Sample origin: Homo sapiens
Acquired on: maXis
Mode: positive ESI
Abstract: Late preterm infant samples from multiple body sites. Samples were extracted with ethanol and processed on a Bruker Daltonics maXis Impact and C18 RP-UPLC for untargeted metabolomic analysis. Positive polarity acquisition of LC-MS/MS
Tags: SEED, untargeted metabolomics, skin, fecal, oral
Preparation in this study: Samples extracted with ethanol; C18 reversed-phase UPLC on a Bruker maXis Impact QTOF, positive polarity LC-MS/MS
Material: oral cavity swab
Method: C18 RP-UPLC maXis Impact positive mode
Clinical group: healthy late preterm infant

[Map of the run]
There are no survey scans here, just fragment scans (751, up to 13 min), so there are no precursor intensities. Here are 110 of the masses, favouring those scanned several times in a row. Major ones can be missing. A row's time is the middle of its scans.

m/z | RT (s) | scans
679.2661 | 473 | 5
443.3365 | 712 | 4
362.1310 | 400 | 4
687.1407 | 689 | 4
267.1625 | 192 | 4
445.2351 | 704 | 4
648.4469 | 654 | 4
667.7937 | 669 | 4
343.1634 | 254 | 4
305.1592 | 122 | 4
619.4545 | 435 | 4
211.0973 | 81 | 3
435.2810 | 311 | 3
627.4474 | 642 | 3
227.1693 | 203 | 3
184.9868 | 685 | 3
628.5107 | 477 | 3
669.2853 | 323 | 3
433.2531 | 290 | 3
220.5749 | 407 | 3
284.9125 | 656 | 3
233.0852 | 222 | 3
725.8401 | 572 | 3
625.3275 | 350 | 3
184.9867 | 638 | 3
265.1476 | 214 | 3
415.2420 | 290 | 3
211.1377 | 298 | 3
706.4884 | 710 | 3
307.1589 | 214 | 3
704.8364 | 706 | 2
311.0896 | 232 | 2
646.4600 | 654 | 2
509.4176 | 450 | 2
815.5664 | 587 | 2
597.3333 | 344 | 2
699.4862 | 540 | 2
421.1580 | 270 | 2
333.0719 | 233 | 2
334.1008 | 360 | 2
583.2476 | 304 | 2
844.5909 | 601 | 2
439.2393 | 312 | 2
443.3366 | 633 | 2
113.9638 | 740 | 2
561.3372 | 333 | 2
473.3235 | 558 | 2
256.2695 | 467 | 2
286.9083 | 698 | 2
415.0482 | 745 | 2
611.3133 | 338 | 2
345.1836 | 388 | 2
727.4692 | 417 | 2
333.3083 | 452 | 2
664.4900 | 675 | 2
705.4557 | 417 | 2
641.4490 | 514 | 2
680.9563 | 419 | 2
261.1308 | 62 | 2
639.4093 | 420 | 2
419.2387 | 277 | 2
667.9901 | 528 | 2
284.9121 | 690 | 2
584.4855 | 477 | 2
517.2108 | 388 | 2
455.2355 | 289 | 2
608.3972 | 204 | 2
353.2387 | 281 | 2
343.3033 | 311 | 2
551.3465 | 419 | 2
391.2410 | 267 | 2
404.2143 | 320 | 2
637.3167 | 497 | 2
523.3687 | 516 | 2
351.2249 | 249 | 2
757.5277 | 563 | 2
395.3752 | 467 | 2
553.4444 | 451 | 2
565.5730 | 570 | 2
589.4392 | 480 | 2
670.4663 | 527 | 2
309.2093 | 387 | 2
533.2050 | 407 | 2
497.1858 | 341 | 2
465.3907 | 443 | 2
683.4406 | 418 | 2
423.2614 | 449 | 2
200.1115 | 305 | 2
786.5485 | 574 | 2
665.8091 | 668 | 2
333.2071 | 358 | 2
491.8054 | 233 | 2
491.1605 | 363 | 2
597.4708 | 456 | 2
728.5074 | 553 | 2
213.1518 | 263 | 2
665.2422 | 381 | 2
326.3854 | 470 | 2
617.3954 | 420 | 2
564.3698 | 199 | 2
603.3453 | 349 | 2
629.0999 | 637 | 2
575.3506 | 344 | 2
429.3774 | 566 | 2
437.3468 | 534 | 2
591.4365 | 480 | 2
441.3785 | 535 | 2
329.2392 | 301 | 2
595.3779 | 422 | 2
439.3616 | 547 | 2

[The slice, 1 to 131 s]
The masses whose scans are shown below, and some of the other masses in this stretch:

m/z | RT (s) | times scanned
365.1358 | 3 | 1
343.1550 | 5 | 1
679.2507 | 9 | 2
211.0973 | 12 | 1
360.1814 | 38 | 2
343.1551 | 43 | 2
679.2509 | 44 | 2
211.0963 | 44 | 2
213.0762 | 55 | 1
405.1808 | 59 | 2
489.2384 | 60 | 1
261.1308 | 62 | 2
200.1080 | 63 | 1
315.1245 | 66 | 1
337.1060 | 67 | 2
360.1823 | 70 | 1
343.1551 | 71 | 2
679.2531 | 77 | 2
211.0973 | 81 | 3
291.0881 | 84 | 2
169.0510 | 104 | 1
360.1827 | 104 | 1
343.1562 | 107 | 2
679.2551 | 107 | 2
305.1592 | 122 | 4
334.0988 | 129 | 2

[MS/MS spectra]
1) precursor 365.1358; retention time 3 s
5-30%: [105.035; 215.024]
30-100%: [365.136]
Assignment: [M+Na]+ of C20H22O5; best candidate, uncertain: Di(propylene glycol) dibenzoate, CC(COCC(C)OC(=O)c1ccccc1)OC(=O)c1ccccc1. Class: Benzene and substituted derivatives. This ion alone may not settle the call.
Annotated peaks: 105.035 = C7H5O+; 365.136 = precursor

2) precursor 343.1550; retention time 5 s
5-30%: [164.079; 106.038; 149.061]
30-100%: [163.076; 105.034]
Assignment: [M+H]+ of C20H22O5; best candidate, uncertain: Di(propylene glycol) dibenzoate, CC(COCC(C)OC(=O)c1ccccc1)OC(=O)c1ccccc1. Class: Benzene and substituted derivatives.
Annotated peaks: 105.034 = C7H5O+; 149.061 = C9H9O2+; 163.076 = C10H11O2+
Chance of each structure for C20H22O5 [M+H]+: Di(propylene glycol) dibenzoate, CC(COCC(C)OC(=O)c1ccccc1)OC(=O)c1ccccc1 (0.61); 2-(2-benzoyloxypropoxy)propyl benzoate, CC(COC(=O)c1ccccc1)OCC(C)OC(=O)c1ccccc1 (0.11); 3-(3-benzoyloxypropoxy)propyl benzoate, O=C(OCCCOCCCOC(=O)c1ccccc1)c1ccccc1 (0.10); 2-(1-benzoyloxypropan-2-yloxy)propyl benzoate, CC(COC(=O)c1ccccc1)OC(C)COC(=O)c1ccccc1 (0.09); none of these (0.09)

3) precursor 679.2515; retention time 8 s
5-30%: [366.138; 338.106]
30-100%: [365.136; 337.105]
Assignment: Candidate ion formulas, none certain: C40H39O10+, score 0.13.

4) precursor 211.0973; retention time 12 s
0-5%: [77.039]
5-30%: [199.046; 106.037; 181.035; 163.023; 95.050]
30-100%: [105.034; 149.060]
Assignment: [M+H]+ of C11H14O4, probably 2-(2-Hydroxyethoxy)ethyl benzoate, O=C(OCCOCCO)c1ccccc1. Class: Benzene and substituted derivatives. A better scan would help confirm this.
Annotated peaks: 77.039 = C6H5+ phenyl; 95.050 = C6H7O+; 105.034 = C7H5O+ benzoyl; 149.060 = C9H9O2+ loss of C2H6O2
Chance of each structure for C11H14O4 [M+H]+: 2-(2-Hydroxyethoxy)ethyl benzoate, O=C(OCCOCCO)c1ccccc1 (0.70); none of these (0.30)

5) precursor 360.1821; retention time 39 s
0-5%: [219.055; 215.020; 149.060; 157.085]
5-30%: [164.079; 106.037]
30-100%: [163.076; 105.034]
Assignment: [M+NH4]+ of C20H22O5; best candidate, uncertain: Di(propylene glycol) dibenzoate, CC(COCC(C)OC(=O)c1ccccc1)OC(=O)c1ccccc1. Class: Benzene and substituted derivatives.
Annotated peaks: 105.034 = C7H5O+; 149.060 = C9H9O2+; 163.076 = C10H11O2+
Chance of each structure for C20H22O5 [M+NH4]+: Di(propylene glycol) dibenzoate, CC(COCC(C)OC(=O)c1ccccc1)OC(=O)c1ccccc1 (0.63); 2-(2-benzoyloxypropoxy)propyl benzoate, CC(COC(=O)c1ccccc1)OCC(C)OC(=O)c1ccccc1 (0.14); 2-(1-benzoyloxypropan-2-yloxy)propyl benzoate, CC(COC(=O)c1ccccc1)OC(C)COC(=O)c1ccccc1 (0.06); 3-(3-benzoyloxypropoxy)propyl benzoate, O=C(OCCCOCCCOC(=O)c1ccccc1)c1ccccc1 (0.04); none of these (0.13)

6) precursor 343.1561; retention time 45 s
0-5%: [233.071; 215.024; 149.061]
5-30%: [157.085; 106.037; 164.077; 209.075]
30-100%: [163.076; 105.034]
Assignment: [M+H]+ of C20H22O5; best candidate, uncertain: Di(propylene glycol) dibenzoate, CC(COCC(C)OC(=O)c1ccccc1)OC(=O)c1ccccc1. Class: Benzene and substituted derivatives.
Annotated peaks: 105.034 = C7H5O+; 157.085 = C8H13O3+; 163.076 = C10H11O2+
Chance of each structure for C20H22O5 [M+H]+: Di(propylene glycol) dibenzoate, CC(COCC(C)OC(=O)c1ccccc1)OC(=O)c1ccccc1 (0.60); 2-(2-benzoyloxypropoxy)propyl benzoate, CC(COC(=O)c1ccccc1)OCC(C)OC(=O)c1ccccc1 (0.11); 3-(3-benzoyloxypropoxy)propyl benzoate, O=C(OCCCOCCCOC(=O)c1ccccc1)c1ccccc1 (0.10); 2-(1-benzoyloxypropan-2-yloxy)propyl benzoate, CC(COC(=O)c1ccccc1)OC(C)COC(=O)c1ccccc1 (0.09); none of these (0.10)

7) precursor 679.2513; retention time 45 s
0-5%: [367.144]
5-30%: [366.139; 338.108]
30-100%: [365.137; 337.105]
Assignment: Candidate ion formulas, none certain: C40H39O10+, score 0.12.

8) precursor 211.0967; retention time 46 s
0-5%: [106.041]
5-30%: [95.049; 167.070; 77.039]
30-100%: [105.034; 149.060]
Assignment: [M+H]+ of C11H14O4, probably 2-(2-Hydroxyethoxy)ethyl benzoate, O=C(OCCOCCO)c1ccccc1. Class: Benzene and substituted derivatives.
Annotated peaks: 77.039 = C6H5+ phenyl; 95.049 = C6H7O+; 105.034 = C7H5O+ benzoyl; 149.060 = C9H9O2+ loss of C2H6O2; 167.070 = C9H11O3+ loss of C2H4O
Chance of each structure for C11H14O4 [M+H]+: 2-(2-Hydroxyethoxy)ethyl benzoate, O=C(OCCOCCO)c1ccccc1 (0.74); none of these (0.26)

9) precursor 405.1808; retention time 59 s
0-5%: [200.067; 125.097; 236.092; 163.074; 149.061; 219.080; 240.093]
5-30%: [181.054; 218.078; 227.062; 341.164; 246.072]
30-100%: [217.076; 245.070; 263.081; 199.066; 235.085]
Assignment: Candidate ion formulas, none certain: C16H29N4O6S+, score 0.08.

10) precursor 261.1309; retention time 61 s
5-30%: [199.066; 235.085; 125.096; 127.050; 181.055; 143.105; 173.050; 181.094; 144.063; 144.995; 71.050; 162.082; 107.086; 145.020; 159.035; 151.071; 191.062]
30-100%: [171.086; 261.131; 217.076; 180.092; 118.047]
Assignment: Best ion formula, uncertain: C10H22NaO6+. This ion alone may not settle the call.

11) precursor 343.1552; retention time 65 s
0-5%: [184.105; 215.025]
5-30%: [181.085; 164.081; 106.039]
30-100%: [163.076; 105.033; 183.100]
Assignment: Tentatively Di(propylene glycol) dibenzoate, CC(COCC(C)OC(=O)c1ccccc1)OC(=O)c1ccccc1 or a related isomer (C20H22O5, [M+H]+).
Annotated peaks: 105.033 = C7H5O+; 163.076 = C10H11O2+; 181.085 = C10H13O3+
Chance of each structure for C20H22O5 [M+H]+: Di(propylene glycol) dibenzoate, CC(COCC(C)OC(=O)c1ccccc1)OC(=O)c1ccccc1 (0.31); 2-(2-benzoyloxypropoxy)propyl benzoate, CC(COC(=O)c1ccccc1)OCC(C)OC(=O)c1ccccc1 (0.20); 3-(3-benzoyloxypropoxy)propyl benzoate, O=C(OCCCOCCCOC(=O)c1ccccc1)c1ccccc1 (0.10); 3-(2-benzoyloxypropoxy)propyl benzoate, CC(COCCCOC(=O)c1ccccc1)OC(=O)c1ccccc1 (0.04); none of these (0.35)

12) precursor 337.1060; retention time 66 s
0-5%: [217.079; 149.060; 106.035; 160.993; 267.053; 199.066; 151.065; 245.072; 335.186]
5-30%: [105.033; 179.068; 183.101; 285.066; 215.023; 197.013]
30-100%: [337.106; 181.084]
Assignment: Best ion formula, uncertain: C18H18NaO5+.

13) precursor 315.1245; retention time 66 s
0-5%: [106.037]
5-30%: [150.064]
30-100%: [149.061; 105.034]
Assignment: [M+H]+ of C18H18O5; probably Diethylene glycol dibenzoate, O=C(OCCOCCOC(=O)c1ccccc1)c1ccccc1 or a near isomer.
Annotated peaks: 105.034 = C7H5O+; 149.061 = C9H9O2+
Chance of each structure for C18H18O5 [M+H]+: Diethylene glycol dibenzoate, O=C(OCCOCCOC(=O)c1ccccc1)c1ccccc1 (0.48); none of these (0.52)

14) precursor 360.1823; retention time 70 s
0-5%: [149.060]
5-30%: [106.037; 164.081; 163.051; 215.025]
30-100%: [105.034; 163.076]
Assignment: [M+NH4]+ of C20H22O5; best candidate, uncertain: Di(propylene glycol) dibenzoate, CC(COCC(C)OC(=O)c1ccccc1)OC(=O)c1ccccc1. Class: Benzene and substituted derivatives.
Annotated peaks: 105.034 = C7H5O+; 149.060 = C9H9O2+; 163.076 = C10H11O2+
Chance of each structure for C20H22O5 [M+NH4]+: Di(propylene glycol) dibenzoate, CC(COCC(C)OC(=O)c1ccccc1)OC(=O)c1ccccc1 (0.62); 2-(2-benzoyloxypropoxy)propyl benzoate, CC(COC(=O)c1ccccc1)OCC(C)OC(=O)c1ccccc1 (0.14); 2-(1-benzoyloxypropan-2-yloxy)propyl benzoate, CC(COC(=O)c1ccccc1)OC(C)COC(=O)c1ccccc1 (0.06); 3-(3-benzoyloxypropoxy)propyl benzoate, O=C(OCCCOCCCOC(=O)c1ccccc1)c1ccccc1 (0.04); none of these (0.14)

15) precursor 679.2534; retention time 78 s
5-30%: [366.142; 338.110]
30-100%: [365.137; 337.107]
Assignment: Candidate ion formulas, none certain: C40H39O10+, score 0.21.

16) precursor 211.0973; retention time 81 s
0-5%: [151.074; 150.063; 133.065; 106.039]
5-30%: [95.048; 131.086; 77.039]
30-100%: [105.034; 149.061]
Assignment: [M+H]+ of C11H14O4, probably 2-(2-Hydroxyethoxy)ethyl benzoate, O=C(OCCOCCO)c1ccccc1. Class: Benzene and substituted derivatives.
Annotated peaks: 77.039 = C6H5+ phenyl; 95.048 = C6H7O+; 105.034 = C7H5O+ benzoyl; 131.086 = C10H11+ loss of CH4O4; 133.065 = C9H9O+ loss of C2H6O3; 149.061 = C9H9O2+ loss of C2H6O2
Chance of each structure for C11H14O4 [M+H]+: 2-(2-Hydroxyethoxy)ethyl benzoate, O=C(OCCOCCO)c1ccccc1 (0.74); none of these (0.26)

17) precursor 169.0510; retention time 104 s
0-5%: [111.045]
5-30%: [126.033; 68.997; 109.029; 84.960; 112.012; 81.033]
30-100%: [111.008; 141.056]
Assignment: [M+H]+ of C8H8O4; best candidate, uncertain: 2,6-Dimethoxyquinone, COC1=CC(=O)C=C(OC)C1=O. Class: Organooxygen compounds.
Annotated peaks: 68.997 = C3HO2+; 81.033 = C5H5O+ loss of C3H4O3; 109.029 = C6H5O2+ loss of C2H4O2; 111.008 = C5H3O3+ loss of C3H6O; 111.045 = C6H7O2+ loss of C2H2O2; 141.056 = C7H9O3+ loss of CO
Chance of each structure for C8H8O4 [M+H]+: 2,6-Dimethoxyquinone, COC1=CC(=O)C=C(OC)C1=O (0.60); 2,5-Dimethoxy-1,4-benzoquinone, COC1=CC(=O)C(OC)=CC1=O (0.14); 4,5-dimethoxycyclohexa-3,5-diene-1,2-dione, COC1=CC(=O)C(=O)C=C1OC (0.05); 3,5-dimethoxycyclohexa-3,5-diene-1,2-dione, COC1=CC(=O)C(=O)C(OC)=C1 (0.04); none of these (0.17)

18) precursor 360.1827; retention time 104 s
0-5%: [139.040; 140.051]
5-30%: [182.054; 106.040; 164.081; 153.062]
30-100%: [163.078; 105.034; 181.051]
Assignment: [M+NH4]+ of C20H22O5; best candidate, uncertain: Di(propylene glycol) dibenzoate, CC(COCC(C)OC(=O)c1ccccc1)OC(=O)c1ccccc1. Class: Benzene and substituted derivatives.
Annotated peaks: 105.034 = C7H5O+; 139.040 = C7H7O3+; 163.078 = C10H11O2+; 181.051 = C9H9O4+
Chance of each structure for C20H22O5 [M+NH4]+: Di(propylene glycol) dibenzoate, CC(COCC(C)OC(=O)c1ccccc1)OC(=O)c1ccccc1 (0.61); 2-(2-benzoyloxypropoxy)propyl benzoate, CC(COC(=O)c1ccccc1)OCC(C)OC(=O)c1ccccc1 (0.14); 2-(1-benzoyloxypropan-2-yloxy)propyl benzoate, CC(COC(=O)c1ccccc1)OC(C)COC(=O)c1ccccc1 (0.06); 3-(3-benzoyloxypropoxy)propyl benzoate, O=C(OCCCOCCCOC(=O)c1ccccc1)c1ccccc1 (0.04); none of these (0.15)

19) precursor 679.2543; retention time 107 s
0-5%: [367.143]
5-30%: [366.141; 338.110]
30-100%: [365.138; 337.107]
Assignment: Candidate ion formulas, none certain: C40H39O10+, score 0.16.

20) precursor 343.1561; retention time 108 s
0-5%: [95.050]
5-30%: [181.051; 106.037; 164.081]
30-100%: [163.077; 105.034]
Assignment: [M+H]+ of C20H22O5; best candidate, uncertain: Di(propylene glycol) dibenzoate, CC(COCC(C)OC(=O)c1ccccc1)OC(=O)c1ccccc1.
Annotated peaks: 105.034 = C7H5O+; 163.077 = C10H11O2+; 181.051 = C9H9O4+
Chance of each structure for C20H22O5 [M+H]+: Di(propylene glycol) dibenzoate, CC(COCC(C)OC(=O)c1ccccc1)OC(=O)c1ccccc1 (0.60); 2-(2-benzoyloxypropoxy)propyl benzoate, CC(COC(=O)c1ccccc1)OCC(C)OC(=O)c1ccccc1 (0.11); 3-(3-benzoyloxypropoxy)propyl benzoate, O=C(OCCCOCCCOC(=O)c1ccccc1)c1ccccc1 (0.10); 2-(1-benzoyloxypropan-2-yloxy)propyl benzoate, CC(COC(=O)c1ccccc1)OC(C)COC(=O)c1ccccc1 (0.09); none of these (0.10)

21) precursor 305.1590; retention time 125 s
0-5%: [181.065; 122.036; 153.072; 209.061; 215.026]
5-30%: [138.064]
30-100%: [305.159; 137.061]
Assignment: [M+Na]+ of C12H26O7, probably Hexaethylene glycol, OCCOCCOCCOCCOCCOCCO. This ion alone may not settle the call.
Annotated peaks: 137.061 = C8H9O2+; 305.159 = precursor

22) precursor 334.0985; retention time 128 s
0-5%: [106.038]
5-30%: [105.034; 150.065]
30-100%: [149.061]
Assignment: No annotation.

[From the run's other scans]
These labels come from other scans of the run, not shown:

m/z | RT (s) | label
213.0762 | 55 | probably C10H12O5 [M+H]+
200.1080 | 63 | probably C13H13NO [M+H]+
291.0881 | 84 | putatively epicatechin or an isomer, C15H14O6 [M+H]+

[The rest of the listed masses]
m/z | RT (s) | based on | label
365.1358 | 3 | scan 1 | tentatively Di(propylene glycol) dibenzoate, C20H22O5 [M+Na]+, usually a lab contaminant
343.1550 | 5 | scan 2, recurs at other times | tentatively Di(propylene glycol) dibenzoate, C20H22O5 [M+H]+, usually a lab contaminant (perhaps background, or a peak's tail)
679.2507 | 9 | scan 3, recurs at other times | unlabelled (perhaps background, or a peak's tail)
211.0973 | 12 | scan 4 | likely 2-(2-Hydroxyethoxy)ethyl benzoate, C11H14O4 [M+H]+, usually a lab contaminant
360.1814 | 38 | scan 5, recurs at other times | tentatively Di(propylene glycol) dibenzoate, C20H22O5 [M+NH4]+, usually a lab contaminant (perhaps background, or a peak's tail)
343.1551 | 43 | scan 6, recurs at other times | tentatively Di(propylene glycol) dibenzoate, C20H22O5 [M+H]+, usually a lab contaminant (perhaps background, or a peak's tail)
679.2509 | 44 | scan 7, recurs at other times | unlabelled (perhaps background, or a peak's tail)
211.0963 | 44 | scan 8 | likely 2-(2-Hydroxyethoxy)ethyl benzoate, C11H14O4 [M+H]+, usually a lab contaminant
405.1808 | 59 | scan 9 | unlabelled
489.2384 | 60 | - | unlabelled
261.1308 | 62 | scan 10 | tentatively C10H22NaO6+
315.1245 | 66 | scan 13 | likely Diethylene glycol dibenzoate or an isomer, C18H18O5 [M+H]+, usually a lab contaminant
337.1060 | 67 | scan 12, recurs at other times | tentatively C18H18NaO5+ (perhaps background, or a peak's tail)
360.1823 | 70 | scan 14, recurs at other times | tentatively Di(propylene glycol) dibenzoate, C20H22O5 [M+NH4]+, usually a lab contaminant (perhaps background, or a peak's tail)
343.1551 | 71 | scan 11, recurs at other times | tentatively Di(propylene glycol) dibenzoate or an isomer, C20H22O5 [M+H]+, usually a lab contaminant (perhaps background, or a peak's tail)
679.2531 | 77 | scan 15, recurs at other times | unlabelled (perhaps background, or a peak's tail)
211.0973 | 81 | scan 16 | likely 2-(2-Hydroxyethoxy)ethyl benzoate, C11H14O4 [M+H]+, usually a lab contaminant
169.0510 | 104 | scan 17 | tentatively 2,6-Dimethoxyquinone, C8H8O4 [M+H]+
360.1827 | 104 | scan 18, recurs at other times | tentatively Di(propylene glycol) dibenzoate, C20H22O5 [M+NH4]+, usually a lab contaminant (perhaps background, or a peak's tail)
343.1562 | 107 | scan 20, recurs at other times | tentatively Di(propylene glycol) dibenzoate, C20H22O5 [M+H]+, usually a lab contaminant (perhaps background, or a peak's tail)
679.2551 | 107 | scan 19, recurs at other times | unlabelled (perhaps background, or a peak's tail)
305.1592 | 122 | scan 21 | likely Hexaethylene glycol, C12H26O7 [M+Na]+, usually a lab contaminant
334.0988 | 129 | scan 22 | unlabelled